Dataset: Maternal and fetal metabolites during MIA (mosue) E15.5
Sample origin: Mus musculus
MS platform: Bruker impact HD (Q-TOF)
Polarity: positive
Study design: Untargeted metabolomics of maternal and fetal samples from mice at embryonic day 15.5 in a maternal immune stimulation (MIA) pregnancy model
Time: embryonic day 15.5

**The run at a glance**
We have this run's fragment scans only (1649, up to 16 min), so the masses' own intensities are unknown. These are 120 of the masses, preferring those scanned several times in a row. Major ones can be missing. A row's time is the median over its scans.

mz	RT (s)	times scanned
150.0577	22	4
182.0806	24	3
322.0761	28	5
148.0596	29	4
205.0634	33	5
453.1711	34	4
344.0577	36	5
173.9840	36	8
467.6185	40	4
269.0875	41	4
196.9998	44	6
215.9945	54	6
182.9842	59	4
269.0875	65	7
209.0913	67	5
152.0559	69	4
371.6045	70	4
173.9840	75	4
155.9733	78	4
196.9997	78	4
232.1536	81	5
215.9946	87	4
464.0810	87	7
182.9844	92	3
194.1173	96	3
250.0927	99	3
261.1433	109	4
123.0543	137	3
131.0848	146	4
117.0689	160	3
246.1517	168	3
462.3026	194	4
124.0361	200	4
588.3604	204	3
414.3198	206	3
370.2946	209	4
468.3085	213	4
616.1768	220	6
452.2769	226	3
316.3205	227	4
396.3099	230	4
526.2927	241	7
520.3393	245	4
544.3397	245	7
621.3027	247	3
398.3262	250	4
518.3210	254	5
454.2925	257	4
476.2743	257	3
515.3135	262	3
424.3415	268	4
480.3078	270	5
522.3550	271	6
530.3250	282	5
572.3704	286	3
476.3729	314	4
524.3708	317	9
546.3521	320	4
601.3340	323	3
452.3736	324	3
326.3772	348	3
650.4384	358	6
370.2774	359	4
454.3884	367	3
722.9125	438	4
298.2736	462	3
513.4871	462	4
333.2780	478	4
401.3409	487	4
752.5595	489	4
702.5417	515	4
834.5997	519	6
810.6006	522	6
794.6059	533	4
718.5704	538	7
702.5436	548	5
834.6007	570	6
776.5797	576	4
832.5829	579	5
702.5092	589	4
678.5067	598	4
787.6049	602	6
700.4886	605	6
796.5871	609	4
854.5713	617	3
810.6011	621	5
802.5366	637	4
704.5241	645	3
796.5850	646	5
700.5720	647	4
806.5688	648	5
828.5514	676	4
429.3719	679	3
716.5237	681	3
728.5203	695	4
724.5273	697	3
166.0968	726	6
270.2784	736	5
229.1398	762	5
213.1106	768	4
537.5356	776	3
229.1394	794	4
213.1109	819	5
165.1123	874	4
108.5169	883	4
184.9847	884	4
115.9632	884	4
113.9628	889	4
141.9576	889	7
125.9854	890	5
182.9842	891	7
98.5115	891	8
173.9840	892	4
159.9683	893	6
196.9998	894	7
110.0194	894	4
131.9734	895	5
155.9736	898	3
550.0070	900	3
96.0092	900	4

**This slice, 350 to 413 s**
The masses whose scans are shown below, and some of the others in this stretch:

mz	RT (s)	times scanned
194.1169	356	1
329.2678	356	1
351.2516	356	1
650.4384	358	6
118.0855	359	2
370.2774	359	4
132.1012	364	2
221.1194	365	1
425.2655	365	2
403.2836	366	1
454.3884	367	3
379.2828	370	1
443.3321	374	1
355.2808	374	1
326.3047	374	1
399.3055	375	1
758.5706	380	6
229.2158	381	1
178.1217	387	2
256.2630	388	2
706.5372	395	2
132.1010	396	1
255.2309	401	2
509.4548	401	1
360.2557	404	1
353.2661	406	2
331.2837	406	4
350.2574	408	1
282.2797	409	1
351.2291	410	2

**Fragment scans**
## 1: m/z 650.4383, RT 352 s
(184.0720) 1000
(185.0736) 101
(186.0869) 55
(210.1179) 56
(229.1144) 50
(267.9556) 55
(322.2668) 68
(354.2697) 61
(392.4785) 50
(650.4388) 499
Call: Probably PC 25:1;O, C33H64NO9P, as [M+H]+. Estimated probability 0.74.
Annotated peaks:
- 650.4388 = C33H65NO9P+ precursor
- 186.0869 = C5H17NO4P+
- 184.0720 = C5H15NO4P+

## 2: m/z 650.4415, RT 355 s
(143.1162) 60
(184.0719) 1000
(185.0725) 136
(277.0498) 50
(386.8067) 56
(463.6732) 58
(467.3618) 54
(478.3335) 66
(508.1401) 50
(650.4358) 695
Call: Tentatively the lipid PC 25:1;O (C33H64NO9P, [M+H]+). A better scan would help confirm this. Estimated probability 0.68.
Annotated peaks:
- 650.4358 = C33H65NO9P+ precursor
- 467.3618 = C28H52O3P+ (loss of C5H13NO6)
- 184.0719 = C5H15NO4P+

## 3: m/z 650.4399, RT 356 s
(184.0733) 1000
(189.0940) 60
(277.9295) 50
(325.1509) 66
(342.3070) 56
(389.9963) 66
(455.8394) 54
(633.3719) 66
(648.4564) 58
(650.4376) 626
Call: Probably PC 25:1;O, C33H64NO9P, as [M+H]+. Estimated probability 0.74.
Annotated peaks:
- 650.4376 = C33H65NO9P+ precursor
- 184.0733 = C5H15NO4P+

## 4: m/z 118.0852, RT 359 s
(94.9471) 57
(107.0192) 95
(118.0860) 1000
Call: Best ion formula, uncertain: C5H12NO2+. A better scan would help confirm this.

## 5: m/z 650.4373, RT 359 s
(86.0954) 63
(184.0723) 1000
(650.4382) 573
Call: Probably PC 25:1;O, C33H64NO9P, as [M+H]+. Estimated probability 0.74.
Annotated peaks:
- 650.4382 = C33H65NO9P+ precursor
- 184.0723 = C5H15NO4P+
- 86.0954 = C5H12N+

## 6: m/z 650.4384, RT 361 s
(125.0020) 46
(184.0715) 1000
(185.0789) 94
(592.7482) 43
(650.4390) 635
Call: Tentatively the lipid PC 25:1;O (C33H64NO9P, [M+H]+). A better scan would help confirm this. Estimated probability 0.69.
Annotated peaks:
- 650.4390 = C33H65NO9P+ precursor
- 185.0789 = C9H13O4+
- 184.0715 = C5H15NO4P+

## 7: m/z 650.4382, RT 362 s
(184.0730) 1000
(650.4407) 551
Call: Probably PC 25:1;O, C33H64NO9P, as [M+H]+. Estimated probability 0.74.
Annotated peaks:
- 650.4407 = C33H65NO9P+ precursor
- 184.0730 = C5H15NO4P+

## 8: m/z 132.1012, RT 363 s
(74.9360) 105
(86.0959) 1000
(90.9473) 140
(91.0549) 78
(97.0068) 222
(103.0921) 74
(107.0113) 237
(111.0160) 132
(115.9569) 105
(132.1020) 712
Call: Tentatively Leucine, CC(C)CC(N)C(=O)O or a related isomer (C6H13NO2, [M+H]+). Estimated probability 0.56. Class: Carboxylic acids and derivatives. A better scan would help confirm this.
Annotated peaks:
- 132.1020 = C6H14NO2+ precursor
- 86.0959 = C5H12N+ (loss of CH2O2)

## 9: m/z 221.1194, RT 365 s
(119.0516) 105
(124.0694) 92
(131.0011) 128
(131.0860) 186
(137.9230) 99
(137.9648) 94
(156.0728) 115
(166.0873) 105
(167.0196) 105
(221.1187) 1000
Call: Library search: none. No formula scored well.

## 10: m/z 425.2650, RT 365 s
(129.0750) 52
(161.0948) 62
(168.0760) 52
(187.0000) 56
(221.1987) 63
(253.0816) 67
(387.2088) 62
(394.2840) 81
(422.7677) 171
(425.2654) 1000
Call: Best ion formula, uncertain: C25H38NaO4+. Another ion of the same compound would help confirm this.

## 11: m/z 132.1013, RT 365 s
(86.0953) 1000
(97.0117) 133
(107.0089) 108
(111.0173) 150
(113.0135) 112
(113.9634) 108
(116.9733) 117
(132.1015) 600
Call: Tentatively Leucine, CC(C)CC(N)C(=O)O or a related isomer (C6H13NO2, [M+H]+). A better scan would help confirm this. Estimated probability 0.56.
Annotated peaks:
- 132.1015 = C6H14NO2+ precursor
- 86.0953 = C5H12N+ (loss of CH2O2)

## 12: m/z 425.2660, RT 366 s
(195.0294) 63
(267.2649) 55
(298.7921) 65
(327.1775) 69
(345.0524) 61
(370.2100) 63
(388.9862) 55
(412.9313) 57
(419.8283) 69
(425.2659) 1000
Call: Best ion formula, uncertain: C25H38NaO4+. Another ion of the same compound would help confirm this.

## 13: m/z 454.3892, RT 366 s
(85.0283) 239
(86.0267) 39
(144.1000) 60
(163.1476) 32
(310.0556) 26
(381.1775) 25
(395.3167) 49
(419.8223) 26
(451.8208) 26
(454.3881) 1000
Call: Level 3: CAR 20:1 | C27H51NO4 | [M+H]+.
Annotated peaks:
- 454.3881 = C27H52NO4+ precursor
- 163.1476 = C12H19+
- 85.0283 = C4H5O2+

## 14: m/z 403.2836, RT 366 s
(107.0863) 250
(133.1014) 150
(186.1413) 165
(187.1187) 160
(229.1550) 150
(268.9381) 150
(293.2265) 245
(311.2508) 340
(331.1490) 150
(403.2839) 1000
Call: Best ion formula, uncertain: C25H39O4+. A better scan would help confirm this. Much of the strong signal is not assigned to this ion.

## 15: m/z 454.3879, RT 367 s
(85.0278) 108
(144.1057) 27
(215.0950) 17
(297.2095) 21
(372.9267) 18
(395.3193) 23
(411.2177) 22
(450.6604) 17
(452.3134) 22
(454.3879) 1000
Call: Best ion formula, uncertain: C27H52NO4+.

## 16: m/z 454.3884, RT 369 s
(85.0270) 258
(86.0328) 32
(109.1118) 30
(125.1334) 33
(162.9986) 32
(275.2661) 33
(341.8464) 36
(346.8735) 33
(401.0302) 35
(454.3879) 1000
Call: Best ion formula, uncertain: C27H52NO4+.

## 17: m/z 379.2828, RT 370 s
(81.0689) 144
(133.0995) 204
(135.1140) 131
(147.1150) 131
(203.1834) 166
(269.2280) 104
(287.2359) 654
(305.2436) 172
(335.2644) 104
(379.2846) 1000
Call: The ion is C23H39O4+.

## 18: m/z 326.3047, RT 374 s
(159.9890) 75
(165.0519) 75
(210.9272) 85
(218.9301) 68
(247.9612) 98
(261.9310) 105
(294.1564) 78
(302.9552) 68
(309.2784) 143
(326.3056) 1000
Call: The ion is C20H40NO2+.

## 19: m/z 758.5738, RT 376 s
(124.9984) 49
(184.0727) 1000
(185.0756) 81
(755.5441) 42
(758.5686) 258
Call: Tentatively the lipid PC 34:2 (C42H80NO8P, [M+H]+). Estimated probability 0.51.
Annotated peaks:
- 758.5686 = C42H81NO8P+ precursor
- 184.0727 = C5H15NO4P+
- 124.9984 = C2H6O4P+

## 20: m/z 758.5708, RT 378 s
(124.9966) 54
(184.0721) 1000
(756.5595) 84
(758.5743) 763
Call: Lipid: PC 34:2 (C42H80NO8P, [M+H]+).
Annotated peaks:
- 758.5743 = C42H81NO8P+ precursor
- 184.0721 = C5H15NO4P+

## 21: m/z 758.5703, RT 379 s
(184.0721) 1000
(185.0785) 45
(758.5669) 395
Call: PC 34:2, C42H80NO8P, [M+H]+; phosphatidylcholine by its class-specific fragments. Only the total of carbons and double bonds is known.
Annotated peaks:
- 758.5669 = C42H81NO8P+ precursor
- 184.0721 = C5H15NO4P+

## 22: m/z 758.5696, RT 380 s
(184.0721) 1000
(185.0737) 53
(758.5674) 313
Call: Lipid: PC 34:2 (C42H80NO8P, [M+H]+). Only the total of carbons and double bonds is known.
Annotated peaks:
- 758.5674 = C42H81NO8P+ precursor
- 184.0721 = C5H15NO4P+

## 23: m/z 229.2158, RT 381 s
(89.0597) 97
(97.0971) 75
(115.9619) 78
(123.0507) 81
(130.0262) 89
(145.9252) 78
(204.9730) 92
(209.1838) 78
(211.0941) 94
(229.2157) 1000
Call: Best ion formula, uncertain: C14H29O2+.

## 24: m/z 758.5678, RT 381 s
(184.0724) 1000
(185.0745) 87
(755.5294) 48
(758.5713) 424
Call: Level 3: PC 34:2 | C42H80NO8P | [M+H]+.
Annotated peaks:
- 758.5713 = C42H81NO8P+ precursor
- 184.0724 = C5H15NO4P+

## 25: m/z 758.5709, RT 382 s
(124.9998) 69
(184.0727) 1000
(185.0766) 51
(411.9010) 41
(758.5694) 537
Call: phosphatidylcholine; PC 34:2; C42H80NO8P; [M+H]+. Only the total of carbons and double bonds is known.
Annotated peaks:
- 758.5694 = C42H81NO8P+ precursor
- 184.0727 = C5H15NO4P+
- 124.9998 = C2H6O4P+

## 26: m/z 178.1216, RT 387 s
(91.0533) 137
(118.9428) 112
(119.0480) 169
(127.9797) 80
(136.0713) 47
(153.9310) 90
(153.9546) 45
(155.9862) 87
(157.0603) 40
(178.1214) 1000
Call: The ion is C11H16NO+.

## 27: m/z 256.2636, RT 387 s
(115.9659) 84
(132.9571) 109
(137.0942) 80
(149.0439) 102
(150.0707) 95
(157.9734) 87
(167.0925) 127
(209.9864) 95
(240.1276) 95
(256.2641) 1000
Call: Best ion formula, uncertain: C16H34NO+. A better scan would help confirm this.

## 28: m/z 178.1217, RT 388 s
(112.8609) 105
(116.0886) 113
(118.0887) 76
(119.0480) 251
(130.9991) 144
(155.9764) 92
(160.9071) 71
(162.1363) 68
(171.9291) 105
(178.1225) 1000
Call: The ion is C11H16NO+. A better scan would help confirm this.

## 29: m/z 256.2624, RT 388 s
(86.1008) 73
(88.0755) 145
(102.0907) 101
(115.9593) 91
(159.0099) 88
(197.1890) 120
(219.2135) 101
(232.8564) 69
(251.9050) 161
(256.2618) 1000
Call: Ion C16H34NO+, likely [M+H]+ of C16H33NO; structure open.

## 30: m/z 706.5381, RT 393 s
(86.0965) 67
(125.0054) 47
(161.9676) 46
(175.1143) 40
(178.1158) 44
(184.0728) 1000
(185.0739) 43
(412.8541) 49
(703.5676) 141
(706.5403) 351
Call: PC 30:0, C38H76NO8P, [M+H]+; phosphatidylcholine by its class-specific fragments.
Annotated peaks:
- 706.5403 = C38H77NO8P+ precursor
- 184.0728 = C5H15NO4P+
- 86.0965 = C5H12N+

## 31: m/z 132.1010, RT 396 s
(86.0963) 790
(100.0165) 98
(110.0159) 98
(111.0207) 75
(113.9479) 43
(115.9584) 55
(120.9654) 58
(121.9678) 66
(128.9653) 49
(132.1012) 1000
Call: Ion C6H14NO2+, likely [M+H]+ of C6H13NO2; structure open. Estimated probability 0.90. Class: Carboxylic acids and derivatives. A better scan would help confirm this.
Annotated peaks:
- 132.1012 = C6H14NO2+ precursor
- 86.0963 = C5H12N+ (loss of CH2O2)
Chance of each structure for C6H13NO2 [M+H]+:
- Isoleucine, CCC(C)C(N)C(=O)O, p=0.18
- Leucine, CC(C)CC(N)C(=O)O, p=0.04
- other, p=0.78

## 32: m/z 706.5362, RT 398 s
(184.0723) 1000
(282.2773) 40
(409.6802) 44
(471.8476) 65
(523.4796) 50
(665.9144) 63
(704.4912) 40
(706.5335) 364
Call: PC 30:0, C38H76NO8P, [M+H]+; phosphatidylcholine by its class-specific fragments.
Annotated peaks:
- 706.5335 = C38H77NO8P+ precursor
- 282.2773 = C18H36NO+
- 184.0723 = C5H15NO4P+

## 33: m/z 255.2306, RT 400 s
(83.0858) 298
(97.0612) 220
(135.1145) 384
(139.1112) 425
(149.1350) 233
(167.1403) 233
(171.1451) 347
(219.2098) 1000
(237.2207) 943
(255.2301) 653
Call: The ion is C16H31O2+. A better scan would help confirm this.

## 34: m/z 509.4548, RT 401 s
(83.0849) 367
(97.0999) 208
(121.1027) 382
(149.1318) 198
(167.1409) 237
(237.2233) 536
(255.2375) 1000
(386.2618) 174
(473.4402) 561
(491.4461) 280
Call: Best ion formula, uncertain: C32H61O4+. Much of the strong signal is not assigned to this ion.

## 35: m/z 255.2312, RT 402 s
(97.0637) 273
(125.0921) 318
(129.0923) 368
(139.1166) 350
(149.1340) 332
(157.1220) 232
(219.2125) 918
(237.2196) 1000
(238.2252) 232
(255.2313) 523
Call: The ion is C16H31O2+.

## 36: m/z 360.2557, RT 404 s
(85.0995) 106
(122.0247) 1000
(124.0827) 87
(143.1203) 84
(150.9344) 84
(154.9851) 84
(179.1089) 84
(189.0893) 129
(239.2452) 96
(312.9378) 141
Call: Best ion formula, uncertain: C19H38NO3S+.

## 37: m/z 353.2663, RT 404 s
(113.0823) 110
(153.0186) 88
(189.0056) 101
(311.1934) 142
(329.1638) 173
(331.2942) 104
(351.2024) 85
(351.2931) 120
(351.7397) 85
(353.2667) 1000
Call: The ion is C19H38NaO4+. Another ion of the same compound would help confirm this.

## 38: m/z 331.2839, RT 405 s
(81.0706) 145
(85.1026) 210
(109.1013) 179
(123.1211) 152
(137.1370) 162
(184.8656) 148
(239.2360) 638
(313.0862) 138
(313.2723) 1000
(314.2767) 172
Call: Ion C19H39O4+, likely [M+H]+ of C19H38O4; structure open. Estimated probability 0.89.
Annotated peaks:
- 313.2723 = C19H37O3+ (loss of H2O)
- 239.2360 = C16H31O+ (loss of C3H8O3)
- 109.1013 = C8H13+

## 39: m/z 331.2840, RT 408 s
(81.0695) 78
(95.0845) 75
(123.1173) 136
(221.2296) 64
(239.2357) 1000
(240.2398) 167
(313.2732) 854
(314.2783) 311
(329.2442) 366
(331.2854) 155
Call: Ion C19H39O4+, likely [M+H]+ of C19H38O4; structure open. A better scan would help confirm this. Estimated probability 0.73.
Annotated peaks:
- 331.2854 = C19H39O4+ precursor
- 313.2732 = C19H37O3+ (loss of H2O)
- 239.2357 = C16H31O+ (loss of C3H8O3)
- 95.0845 = C7H11+
- 81.0695 = C6H9+

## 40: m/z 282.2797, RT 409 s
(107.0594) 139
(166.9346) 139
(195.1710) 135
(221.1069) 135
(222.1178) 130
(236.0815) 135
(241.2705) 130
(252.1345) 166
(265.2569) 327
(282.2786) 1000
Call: The ion is C18H36NO+. A better scan would help confirm this.

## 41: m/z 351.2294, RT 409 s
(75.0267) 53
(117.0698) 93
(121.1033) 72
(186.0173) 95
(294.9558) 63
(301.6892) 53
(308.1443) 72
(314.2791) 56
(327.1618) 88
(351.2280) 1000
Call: The ion is C22H32NaO2+. Another ion of the same compound would help confirm this.

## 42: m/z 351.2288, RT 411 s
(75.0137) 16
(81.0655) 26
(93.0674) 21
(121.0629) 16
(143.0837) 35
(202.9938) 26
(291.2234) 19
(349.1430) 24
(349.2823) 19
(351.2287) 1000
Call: The ion is C22H32NaO2+. Another ion of the same compound would help confirm this.

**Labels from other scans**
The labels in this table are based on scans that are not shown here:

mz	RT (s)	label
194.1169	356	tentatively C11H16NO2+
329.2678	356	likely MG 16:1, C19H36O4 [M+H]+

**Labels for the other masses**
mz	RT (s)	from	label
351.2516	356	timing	probably [M+Na]+ of the molecule that gives 329.2678 (likely MG 16:1)
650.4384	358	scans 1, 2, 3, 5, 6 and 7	likely PC 25:1;O, C33H64NO9P [M+H]+
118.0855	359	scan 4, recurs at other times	tentatively C5H12NO2+ (perhaps background, or a peak's tail)
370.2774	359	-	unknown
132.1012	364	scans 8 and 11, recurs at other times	tentatively Leucine or an isomer, C6H13NO2 [M+H]+ (perhaps background, or a peak's tail)
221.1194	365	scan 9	unknown
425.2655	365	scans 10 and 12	tentatively C25H38NaO4+
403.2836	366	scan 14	tentatively C25H39O4+ (the spectrum may be mixed)
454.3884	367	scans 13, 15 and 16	CAR 20:1, C27H51NO4 [M+H]+
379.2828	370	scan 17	probably C23H39O4+
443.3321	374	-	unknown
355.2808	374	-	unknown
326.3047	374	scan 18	probably C20H40NO2+
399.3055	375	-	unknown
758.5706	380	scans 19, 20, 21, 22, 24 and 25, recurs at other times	PC 34:2, C42H80NO8P [M+H]+ (perhaps background, or a peak's tail)
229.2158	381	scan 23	tentatively C14H29O2+
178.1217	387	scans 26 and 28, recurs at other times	probably C11H16NO+ (perhaps background, or a peak's tail)
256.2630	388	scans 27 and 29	probably C16H33NO [M+H]+
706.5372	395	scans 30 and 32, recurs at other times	PC 30:0, C38H76NO8P [M+H]+ (perhaps background, or a peak's tail)
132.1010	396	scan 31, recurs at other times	probably C6H13NO2 [M+H]+ (perhaps background, or a peak's tail)
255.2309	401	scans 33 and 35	probably C16H31O2+
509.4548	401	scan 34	tentatively C32H61O4+ (the spectrum may be mixed)
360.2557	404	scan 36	tentatively C19H38NO3S+
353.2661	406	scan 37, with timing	probably [M+Na]+ of the molecule that gives 331.2837 (C19H38O4)
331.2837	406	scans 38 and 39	probably C19H38O4 [M+H]+
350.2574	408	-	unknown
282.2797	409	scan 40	probably C18H36NO+
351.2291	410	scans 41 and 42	probably C22H32NaO2+

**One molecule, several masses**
- At 356 s, 2 masses probably come from one molecule, likely MG 16:1 (C19H36O4): 329.2678 [M+H]+ and 351.2516 [M+Na]+.
- At 406 s, 2 masses probably come from one molecule, C19H38O4: 331.2837 [M+H]+ and 353.2661 [M+Na]+.